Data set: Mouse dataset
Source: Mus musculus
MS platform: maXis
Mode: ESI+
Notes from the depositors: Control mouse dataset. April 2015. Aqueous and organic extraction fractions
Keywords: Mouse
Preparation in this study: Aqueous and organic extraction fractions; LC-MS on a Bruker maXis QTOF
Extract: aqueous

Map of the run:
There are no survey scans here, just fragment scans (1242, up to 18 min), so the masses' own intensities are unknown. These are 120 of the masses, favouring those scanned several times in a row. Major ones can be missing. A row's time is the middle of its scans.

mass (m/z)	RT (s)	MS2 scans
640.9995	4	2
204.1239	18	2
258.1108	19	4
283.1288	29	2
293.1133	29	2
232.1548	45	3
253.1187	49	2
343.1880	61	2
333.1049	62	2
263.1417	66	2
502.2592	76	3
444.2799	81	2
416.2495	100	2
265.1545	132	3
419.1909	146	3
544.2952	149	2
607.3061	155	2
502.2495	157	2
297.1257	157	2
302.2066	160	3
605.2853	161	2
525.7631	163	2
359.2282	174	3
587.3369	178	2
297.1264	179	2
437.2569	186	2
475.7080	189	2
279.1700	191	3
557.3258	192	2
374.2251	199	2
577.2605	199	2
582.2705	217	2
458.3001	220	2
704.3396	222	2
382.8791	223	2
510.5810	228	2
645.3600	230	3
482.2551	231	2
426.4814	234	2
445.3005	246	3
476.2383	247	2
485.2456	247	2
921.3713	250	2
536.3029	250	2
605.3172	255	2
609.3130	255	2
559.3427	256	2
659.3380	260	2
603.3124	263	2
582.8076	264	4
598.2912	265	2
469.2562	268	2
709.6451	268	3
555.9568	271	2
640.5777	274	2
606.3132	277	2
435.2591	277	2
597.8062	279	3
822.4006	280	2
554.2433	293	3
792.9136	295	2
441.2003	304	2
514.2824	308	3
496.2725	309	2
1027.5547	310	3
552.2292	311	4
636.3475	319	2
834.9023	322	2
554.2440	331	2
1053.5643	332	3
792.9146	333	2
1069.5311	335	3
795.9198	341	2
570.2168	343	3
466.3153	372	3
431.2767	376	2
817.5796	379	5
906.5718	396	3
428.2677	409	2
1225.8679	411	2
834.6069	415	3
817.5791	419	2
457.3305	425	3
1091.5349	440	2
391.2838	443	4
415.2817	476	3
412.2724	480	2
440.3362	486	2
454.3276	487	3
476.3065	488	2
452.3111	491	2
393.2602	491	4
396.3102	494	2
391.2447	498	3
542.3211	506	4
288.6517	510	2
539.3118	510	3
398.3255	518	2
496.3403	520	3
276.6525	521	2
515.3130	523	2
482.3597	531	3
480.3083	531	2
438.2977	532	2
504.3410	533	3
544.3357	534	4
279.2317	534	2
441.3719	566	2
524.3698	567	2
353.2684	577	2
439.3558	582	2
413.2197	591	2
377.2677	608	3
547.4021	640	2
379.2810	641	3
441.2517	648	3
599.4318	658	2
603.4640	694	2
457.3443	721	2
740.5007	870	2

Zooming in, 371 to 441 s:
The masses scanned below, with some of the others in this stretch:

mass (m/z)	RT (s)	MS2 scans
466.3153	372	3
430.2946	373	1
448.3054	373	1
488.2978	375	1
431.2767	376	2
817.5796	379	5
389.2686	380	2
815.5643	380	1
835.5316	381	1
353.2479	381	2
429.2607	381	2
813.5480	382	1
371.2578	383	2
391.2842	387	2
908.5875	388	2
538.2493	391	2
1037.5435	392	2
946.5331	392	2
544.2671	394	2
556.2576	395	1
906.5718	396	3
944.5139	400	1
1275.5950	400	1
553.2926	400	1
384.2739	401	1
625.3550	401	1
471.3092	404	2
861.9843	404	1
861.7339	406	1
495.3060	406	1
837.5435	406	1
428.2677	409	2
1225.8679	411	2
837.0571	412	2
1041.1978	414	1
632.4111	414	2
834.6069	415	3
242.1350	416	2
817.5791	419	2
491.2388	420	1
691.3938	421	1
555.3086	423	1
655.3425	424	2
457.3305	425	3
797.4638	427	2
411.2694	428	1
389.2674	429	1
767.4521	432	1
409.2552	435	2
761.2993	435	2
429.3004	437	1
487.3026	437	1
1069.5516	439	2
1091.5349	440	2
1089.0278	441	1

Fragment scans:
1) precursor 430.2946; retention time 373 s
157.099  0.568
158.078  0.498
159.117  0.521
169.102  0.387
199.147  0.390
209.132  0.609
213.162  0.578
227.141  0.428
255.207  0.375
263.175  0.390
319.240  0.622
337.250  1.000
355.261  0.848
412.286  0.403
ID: [M+H-2H2O]+ of C26H43NO6; probably glycocholic acid, CC(CCC(=O)NCC(=O)O)C1CCC2C3C(O)CC4CC(O)CCC4(C)C3CC(O)C12C or a near isomer. Class: Steroids and steroid derivatives.
Peaks: m/z 412.286 C26H38NO3+; m/z 355.261 C24H35O2+; m/z 337.250 C24H33O+; m/z 319.240 C24H31+; m/z 255.207 C19H27+; m/z 227.141 C16H19O+; m/z 213.162 C16H21+; m/z 209.132 C16H17+; m/z 199.147 C15H19+; m/z 169.102 C13H13+; m/z 159.117 C12H15+
Possible structures for C26H43NO6 [M+H-2H2O]+ (probability): glycocholic acid, CC(CCC(=O)NCC(=O)O)C1CCC2C3C(O)CC4CC(O)CCC4(C)C3CC(O)C12C (0.25); glycohyocholic acid, CC(CCC(=O)NCC(=O)O)C1CCC2C3C(O)C(O)C4CC(O)CCC4(C)C3CCC12C (0.07); none of these (0.68)

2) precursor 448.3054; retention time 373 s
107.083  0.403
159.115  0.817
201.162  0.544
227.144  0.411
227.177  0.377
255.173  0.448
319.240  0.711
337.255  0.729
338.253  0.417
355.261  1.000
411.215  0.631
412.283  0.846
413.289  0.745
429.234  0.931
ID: Ion formula probably C26H42NO5+.
Peaks: m/z 412.283 C26H38NO3+; m/z 355.261 C24H35O2+; m/z 319.240 C24H31+; m/z 255.173 C18H23O+; m/z 227.177 C17H23+; m/z 227.144 C16H19O+; m/z 201.162 C15H21+; m/z 159.115 C12H15+

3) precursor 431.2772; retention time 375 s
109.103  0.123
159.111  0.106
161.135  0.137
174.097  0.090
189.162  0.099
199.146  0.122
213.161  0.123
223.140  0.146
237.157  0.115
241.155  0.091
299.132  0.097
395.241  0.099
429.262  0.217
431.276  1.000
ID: Ion formula probably C24H40NaO5+. A better scan would help confirm this.

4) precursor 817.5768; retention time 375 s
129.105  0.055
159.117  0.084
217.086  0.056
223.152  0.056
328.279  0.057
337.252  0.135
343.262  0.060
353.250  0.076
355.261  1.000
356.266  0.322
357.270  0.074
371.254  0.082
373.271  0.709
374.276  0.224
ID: Ion formula probably C48H81O10+.
Peaks: m/z 373.271 C24H37O3+; m/z 371.254 C24H35O3+; m/z 355.261 C24H35O2+; m/z 353.250 C17H37O7+; m/z 343.262 C23H35O2+; m/z 337.252 C24H33O+; m/z 223.152 C10H23O5+; m/z 217.086 C13H13O3+; m/z 159.117 C12H15+

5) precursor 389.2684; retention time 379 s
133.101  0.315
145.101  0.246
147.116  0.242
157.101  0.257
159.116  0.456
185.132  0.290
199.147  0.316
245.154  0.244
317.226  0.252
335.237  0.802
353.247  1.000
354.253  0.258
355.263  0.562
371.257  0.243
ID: The ion is C24H37O4+. Class: Steroids and steroid derivatives.
Peaks: m/z 371.257 C24H35O3+; m/z 353.247 C24H33O2+; m/z 335.237 C24H31O+; m/z 317.226 C24H29+; m/z 245.154 C16H21O2+; m/z 199.147 C15H19+; m/z 185.132 C14H17+; m/z 159.116 C12H15+; m/z 157.101 C12H13+; m/z 147.116 C11H15+; m/z 145.101 C11H13+; m/z 133.101 C10H13+

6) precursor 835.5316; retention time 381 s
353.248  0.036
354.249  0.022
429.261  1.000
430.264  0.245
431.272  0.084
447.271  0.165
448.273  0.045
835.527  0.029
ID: The ion is C48H76NaO10+. Class: Steroids and steroid derivatives.

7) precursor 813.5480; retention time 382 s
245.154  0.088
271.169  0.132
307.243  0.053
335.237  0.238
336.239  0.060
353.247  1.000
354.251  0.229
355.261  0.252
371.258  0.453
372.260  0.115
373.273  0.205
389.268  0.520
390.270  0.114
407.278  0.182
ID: The ion is C48H77O10+. Class: Steroids and steroid derivatives.
Peaks: m/z 407.278 C24H39O5+; m/z 389.268 C24H37O4+; m/z 373.273 C24H37O3+; m/z 371.258 C24H35O3+; m/z 355.261 C24H35O2+; m/z 353.247 C24H33O2+; m/z 335.237 C24H31O+; m/z 307.243 C23H31+; m/z 271.169 C18H23O2+; m/z 245.154 C16H21O2+

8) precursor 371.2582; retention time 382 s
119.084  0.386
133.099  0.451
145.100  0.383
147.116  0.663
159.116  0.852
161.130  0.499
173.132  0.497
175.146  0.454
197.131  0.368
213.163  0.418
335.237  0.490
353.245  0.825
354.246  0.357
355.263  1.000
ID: The ion is C24H35O3+. Class: Steroids and steroid derivatives. Possibly formed in the source.
Peaks: m/z 353.245 C24H33O2+; m/z 335.237 C24H31O+; m/z 213.163 C16H21+; m/z 197.131 C15H17+; m/z 175.146 C13H19+; m/z 173.132 C13H17+; m/z 159.116 C12H15+; m/z 147.116 C11H15+; m/z 145.100 C11H13+; m/z 119.084 C9H11+

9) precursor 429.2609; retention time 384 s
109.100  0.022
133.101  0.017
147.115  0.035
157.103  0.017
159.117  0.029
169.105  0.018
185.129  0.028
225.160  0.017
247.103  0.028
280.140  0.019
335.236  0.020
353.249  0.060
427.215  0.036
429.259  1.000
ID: The ion is C24H38NaO5+. A better scan would help confirm this.
Peaks: m/z 429.259 precursor; m/z 353.249 C24H33O2+; m/z 159.117 C12H15+; m/z 133.101 C10H13+; m/z 109.100 C8H13+

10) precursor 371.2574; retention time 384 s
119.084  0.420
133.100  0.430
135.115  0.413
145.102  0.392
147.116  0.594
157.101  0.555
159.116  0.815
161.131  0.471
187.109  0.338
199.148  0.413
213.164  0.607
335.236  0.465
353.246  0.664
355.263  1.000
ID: The ion is C24H35O3+. Possibly formed in the source.
Peaks: m/z 353.246 C24H33O2+; m/z 335.236 C24H31O+; m/z 213.164 C16H21+; m/z 199.148 C15H19+; m/z 161.131 C12H17+; m/z 159.116 C12H15+; m/z 157.101 C12H13+; m/z 147.116 C11H15+; m/z 145.102 C11H13+; m/z 135.115 C10H15+; m/z 133.100 C10H13+; m/z 119.084 C9H11+

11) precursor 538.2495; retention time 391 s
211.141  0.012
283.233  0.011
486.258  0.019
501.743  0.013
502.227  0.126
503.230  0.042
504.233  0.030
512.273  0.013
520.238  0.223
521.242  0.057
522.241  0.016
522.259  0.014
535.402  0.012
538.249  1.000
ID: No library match. No formula scored well. Neutral losses: H2O to 520.238, 2 H2O to 502.227.

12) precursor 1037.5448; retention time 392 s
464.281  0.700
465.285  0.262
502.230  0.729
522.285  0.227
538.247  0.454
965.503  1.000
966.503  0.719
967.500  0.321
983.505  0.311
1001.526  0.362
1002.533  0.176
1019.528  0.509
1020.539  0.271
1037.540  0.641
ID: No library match. No formula scored well. Neutral losses: H2O to 1019.528, 2 H2O to 1001.526.

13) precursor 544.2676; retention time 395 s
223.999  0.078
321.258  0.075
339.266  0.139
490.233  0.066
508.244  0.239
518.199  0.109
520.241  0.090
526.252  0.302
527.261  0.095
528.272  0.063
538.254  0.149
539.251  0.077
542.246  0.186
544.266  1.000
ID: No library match. Ranked ion formulas (unconfirmed): C26H43NO9P+ 0.09. Neutral losses: 2 H2O to 508.244, 3 H2O to 490.233.

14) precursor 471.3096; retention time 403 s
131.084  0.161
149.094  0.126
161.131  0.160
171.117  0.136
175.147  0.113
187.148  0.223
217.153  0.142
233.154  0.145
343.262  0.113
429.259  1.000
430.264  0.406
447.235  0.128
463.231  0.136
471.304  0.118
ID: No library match. No formula scored well. By mass alone: 171.117 C13H15+.

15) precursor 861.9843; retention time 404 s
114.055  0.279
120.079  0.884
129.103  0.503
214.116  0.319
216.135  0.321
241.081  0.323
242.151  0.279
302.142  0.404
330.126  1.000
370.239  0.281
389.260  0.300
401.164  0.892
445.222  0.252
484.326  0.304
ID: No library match. No formula scored well. By mass alone: 129.103 C6H13N2O+, 114.055 C5H8NO2+.

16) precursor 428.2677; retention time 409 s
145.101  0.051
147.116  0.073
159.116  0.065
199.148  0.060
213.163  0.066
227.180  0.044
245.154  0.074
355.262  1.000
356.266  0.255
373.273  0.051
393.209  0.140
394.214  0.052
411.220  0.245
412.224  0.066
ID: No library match. Ranked ion formulas (unconfirmed): C28H34N3O+ 0.17. By mass alone: 145.101 C11H13+.

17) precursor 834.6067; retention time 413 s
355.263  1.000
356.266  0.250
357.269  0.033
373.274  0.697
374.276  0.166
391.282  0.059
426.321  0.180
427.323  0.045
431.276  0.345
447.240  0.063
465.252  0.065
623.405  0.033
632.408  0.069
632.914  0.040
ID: The ion is C48H84NO10+. Class: Steroids and steroid derivatives.
Peaks: m/z 632.408 C36H58NO8+; m/z 431.276 C26H39O5+; m/z 426.321 C24H44NO5+; m/z 391.282 C24H39O4+; m/z 373.274 C24H37O3+; m/z 355.263 C24H35O2+

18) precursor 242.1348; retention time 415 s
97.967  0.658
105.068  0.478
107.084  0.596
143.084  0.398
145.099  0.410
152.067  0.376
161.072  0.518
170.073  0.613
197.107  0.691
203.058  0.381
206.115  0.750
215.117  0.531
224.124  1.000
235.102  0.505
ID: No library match. No formula scored well. Neutral losses: H2O to 224.124, 2 H2O to 206.115.

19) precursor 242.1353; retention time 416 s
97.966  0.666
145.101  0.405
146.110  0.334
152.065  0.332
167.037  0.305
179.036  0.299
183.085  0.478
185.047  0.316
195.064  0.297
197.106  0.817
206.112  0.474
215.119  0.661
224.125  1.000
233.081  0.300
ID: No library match. No formula scored well. Neutral losses: H2O to 224.125.

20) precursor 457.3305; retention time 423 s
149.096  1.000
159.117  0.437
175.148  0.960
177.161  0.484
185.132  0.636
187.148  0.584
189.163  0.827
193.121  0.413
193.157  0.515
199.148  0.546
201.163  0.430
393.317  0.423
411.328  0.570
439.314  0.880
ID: C29H45O4+; most likely C29H44O4 as [M+H]+. No structure assigned.
Peaks: m/z 411.328 C28H43O2+; m/z 393.317 C28H41O+; m/z 201.163 C15H21+; m/z 199.148 C15H19+; m/z 193.157 C13H21O+; m/z 193.121 C12H17O2+; m/z 189.163 C14H21+; m/z 187.148 C14H19+; m/z 185.132 C14H17+; m/z 175.148 C13H19+; m/z 159.117 C12H15+; m/z 149.096 C10H13O+
Possible structures for C29H44O4 [M+H]+ (probability): 30-Norhederagenin, C=C1CCC2(C(=O)O)CCC3(C)C(=CCC4C5(C)CCC(O)C(C)(CO)C5CCC43C)C2C1 (0.11); CC(C)=CCCC1=C2C(CC3(C)C2CC(O)C2C4(C)CCC(O)C(C)C4CCC23C)OC1=O (0.04); none of these (0.85)

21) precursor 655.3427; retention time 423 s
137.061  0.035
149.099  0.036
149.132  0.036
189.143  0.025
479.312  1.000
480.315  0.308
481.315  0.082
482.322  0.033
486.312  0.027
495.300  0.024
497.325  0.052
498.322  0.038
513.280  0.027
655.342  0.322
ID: C35H52NaO10+; most likely C35H52O10 as [M+Na]+. No structure assigned.
Peaks: m/z 655.342 precursor; m/z 479.312 C29H44NaO4+

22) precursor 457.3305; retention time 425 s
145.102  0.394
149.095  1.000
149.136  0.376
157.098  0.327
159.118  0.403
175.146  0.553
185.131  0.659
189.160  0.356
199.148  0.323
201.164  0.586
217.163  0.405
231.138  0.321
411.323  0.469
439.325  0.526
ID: C29H45O4+; most likely C29H44O4 as [M+H]+. No structure assigned.
Peaks: m/z 411.323 C28H43O2+; m/z 231.138 C15H19O2+; m/z 201.164 C15H21+; m/z 199.148 C15H19+; m/z 185.131 C14H17+; m/z 159.118 C12H15+; m/z 149.095 C10H13O+

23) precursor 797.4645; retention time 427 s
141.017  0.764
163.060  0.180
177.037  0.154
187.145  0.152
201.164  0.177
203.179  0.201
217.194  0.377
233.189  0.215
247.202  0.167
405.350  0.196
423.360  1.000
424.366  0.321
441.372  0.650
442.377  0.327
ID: Tentatively Soyasaponin III, CC1(C)CC(O)C2(C)CCC3(C)C(=CCC4C5(C)CCC(OC6OC(C(=O)O)C(O)C(O)C6OC6OC(CO)C(O)C(O)C6O)C(C)(CO)C5CCC43C)C2C1 or a related isomer (C42H68O14, [M+H]+). Class: Prenol lipids.
Peaks: m/z 441.372 C30H49O2+; m/z 423.360 C30H47O+; m/z 405.350 C30H45+; m/z 233.189 C16H25O+; m/z 217.194 C16H25+; m/z 203.179 C15H23+; m/z 201.164 C15H21+; m/z 163.060 C6H11O5+; m/z 141.017 C6H5O4+

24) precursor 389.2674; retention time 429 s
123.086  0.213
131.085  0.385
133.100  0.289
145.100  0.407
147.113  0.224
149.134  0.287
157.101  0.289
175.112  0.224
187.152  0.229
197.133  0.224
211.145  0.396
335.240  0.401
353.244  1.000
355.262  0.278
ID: The ion is C24H37O4+.

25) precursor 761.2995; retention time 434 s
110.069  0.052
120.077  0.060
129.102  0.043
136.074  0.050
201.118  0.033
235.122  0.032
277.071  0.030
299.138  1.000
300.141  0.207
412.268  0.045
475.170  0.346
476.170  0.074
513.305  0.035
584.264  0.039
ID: Tentatively Bilirubin glucuronide, C=CC1=C(C)C(=Cc2[nH]c(Cc3[nH]c(C=C4NC(=O)C(C)=C4C=C)c(C)c3CCC(=O)O)c(CCC(=O)OC3OC(C(=O)O)C(O)C(O)C3O)c2C)NC1=O or a related isomer (C39H44N4O12, [M+H]+). Class: Tetrapyrroles and derivatives.
Peaks: m/z 476.170 C27H26NO7+; m/z 299.138 C17H19N2O3+; m/z 129.102 C6H13N2O+; m/z 120.077 C3H10N3O2+
Possible structures for C39H44N4O12 [M+H]+ (probability): Bilirubin glucuronide, C=CC1=C(C)C(=Cc2[nH]c(Cc3[nH]c(C=C4NC(=O)C(C)=C4C=C)c(C)c3CCC(=O)O)c(CCC(=O)OC3OC(C(=O)O)C(O)C(O)C3O)c2C)NC1=O (0.23); mono(glucosyluronic acid)bilirubin, C=CC1=C(C)C(=Cc2[nH]c(Cc3[nH]c(C=C4NC(=O)C(C)=C4C=C)c(C)c3CCC(=O)OC3OC(C(=O)O)C(O)C(O)C3O)c(CCC(=O)O)c2C)NC1=O (0.21); C=CC1=C(C)C(=Cc2[nH]c(Cc3[nH]c(C=C4NC(=O)C(C)=C4C=C)c(C)c3CCC(=O)O)c(CCC(=O)OC3C(O)C(O)OC(C(=O)O)C3O)c2C)NC1=O (0.03); C=CC1=C(C)C(=Cc2[nH]c(Cc3[nH]c(C=C4NC(=O)C(C)=C4C=C)c(C)c3CCC(=O)O)c(CCC(=O)OC3C(O)OC(C(=O)O)C(O)C3O)c2C)NC1=O (0.03); none of these (0.50)

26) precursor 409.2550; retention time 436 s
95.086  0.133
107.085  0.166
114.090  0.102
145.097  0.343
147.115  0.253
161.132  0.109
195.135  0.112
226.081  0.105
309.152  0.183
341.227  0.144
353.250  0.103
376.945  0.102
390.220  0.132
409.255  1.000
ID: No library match. No formula scored well. By mass alone: 161.132 C12H17+, 95.086 C7H11+.

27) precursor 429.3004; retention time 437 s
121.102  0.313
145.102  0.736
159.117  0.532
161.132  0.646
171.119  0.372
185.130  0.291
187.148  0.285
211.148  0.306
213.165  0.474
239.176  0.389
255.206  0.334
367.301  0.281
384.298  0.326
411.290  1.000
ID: The ion is C27H41O4+. Class: Steroids and steroid derivatives.
Peaks: m/z 411.290 C27H39O3+; m/z 367.301 C26H39O+; m/z 213.165 C16H21+; m/z 211.148 C16H19+; m/z 187.148 C14H19+; m/z 161.132 C12H17+; m/z 159.117 C12H15+; m/z 145.102 C11H13+; m/z 121.102 C9H13+

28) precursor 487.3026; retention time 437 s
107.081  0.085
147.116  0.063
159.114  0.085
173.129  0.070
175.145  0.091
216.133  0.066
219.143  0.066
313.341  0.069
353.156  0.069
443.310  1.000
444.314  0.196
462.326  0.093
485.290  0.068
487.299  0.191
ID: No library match. No formula scored well. Neutral losses: CO2 to 443.310.

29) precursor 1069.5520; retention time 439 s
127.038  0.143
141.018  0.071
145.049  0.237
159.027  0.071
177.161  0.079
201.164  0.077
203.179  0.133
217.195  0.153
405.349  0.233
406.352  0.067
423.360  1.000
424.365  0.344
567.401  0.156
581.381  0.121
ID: [M+H]+ of C54H84O21; probably Soyasaponin bg, CC1=C(O)C(=O)CC(OC2CC(C)(C)CC3C4=CCC5C6(C)CCC(OC7OC(C(=O)O)C(O)C(O)C7OC7OC(CO)C(O)C(O)C7OC7OC(C)C(O)C(O)C7O)C(C)(CO)C6CCC5(C)C4(C)CCC23C)O1 or a near isomer.
Peaks: m/z 423.360 C30H47O+; m/z 405.349 C30H45+; m/z 217.195 C16H25+; m/z 203.179 C15H23+; m/z 201.164 C15H21+; m/z 159.027 C6H7O5+; m/z 145.049 C6H9O4+; m/z 141.018 C6H5O4+; m/z 127.038 C6H7O3+

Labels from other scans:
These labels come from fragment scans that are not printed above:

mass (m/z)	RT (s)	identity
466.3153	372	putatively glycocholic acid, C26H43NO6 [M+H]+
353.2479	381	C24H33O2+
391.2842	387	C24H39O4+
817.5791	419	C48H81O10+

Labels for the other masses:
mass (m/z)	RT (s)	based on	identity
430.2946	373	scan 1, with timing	probably [M+H-2H2O]+ of the molecule that gives 466.3153 (putatively glycocholic acid)
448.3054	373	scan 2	tentatively C26H42NO5+
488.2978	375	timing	probably [M+Na]+ of the molecule that gives 466.3153 (putatively glycocholic acid)
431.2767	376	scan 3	tentatively C24H40NaO5+
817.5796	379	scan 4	tentatively C48H81O10+
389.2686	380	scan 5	C24H37O4+
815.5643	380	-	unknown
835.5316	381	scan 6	C48H76NaO10+
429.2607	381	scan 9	probably C24H38NaO5+
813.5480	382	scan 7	C48H77O10+
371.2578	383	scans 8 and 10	C24H35O3+
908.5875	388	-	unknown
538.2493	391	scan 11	unknown
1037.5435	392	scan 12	unknown
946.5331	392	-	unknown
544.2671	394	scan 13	unknown
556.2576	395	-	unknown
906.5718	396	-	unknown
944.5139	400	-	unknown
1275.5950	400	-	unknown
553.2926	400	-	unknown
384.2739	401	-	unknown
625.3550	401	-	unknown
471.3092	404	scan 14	unknown
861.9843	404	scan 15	unknown
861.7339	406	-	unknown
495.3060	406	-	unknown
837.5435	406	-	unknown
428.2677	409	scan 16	unknown
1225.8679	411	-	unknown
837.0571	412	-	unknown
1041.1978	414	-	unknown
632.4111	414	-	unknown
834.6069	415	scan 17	C48H84NO10+
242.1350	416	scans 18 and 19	unknown
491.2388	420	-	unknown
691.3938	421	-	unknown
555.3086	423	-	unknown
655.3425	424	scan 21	probably C35H52O10 [M+Na]+
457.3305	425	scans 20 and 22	probably C29H44O4 [M+H]+
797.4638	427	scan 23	tentatively Soyasaponin III or an isomer, C42H68O14 [M+H]+
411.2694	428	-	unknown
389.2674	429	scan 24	probably C24H37O4+
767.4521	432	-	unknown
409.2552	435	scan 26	unknown
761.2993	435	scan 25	tentatively Bilirubin glucuronide or an isomer, C39H44N4O12 [M+H]+
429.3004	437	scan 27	C27H41O4+
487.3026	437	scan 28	unknown
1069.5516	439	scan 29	likely Soyasaponin bg or an isomer, C54H84O21 [M+H]+
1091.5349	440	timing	probably [M+Na]+ of the molecule that gives 1069.5516 (likely Soyasaponin bg or an isomer)
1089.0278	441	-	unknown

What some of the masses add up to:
- At 372 s, 3 masses probably come from one molecule, putatively glycocholic acid (C26H43NO6): 466.3153 [M+H]+, 488.2978 [M+Na]+ and 430.2946 [M+H-2H2O]+.
- At 439 s, 2 masses probably come from one molecule, likely Soyasaponin bg or an isomer (C54H84O21): 1069.5516 [M+H]+ and 1091.5349 [M+Na]+.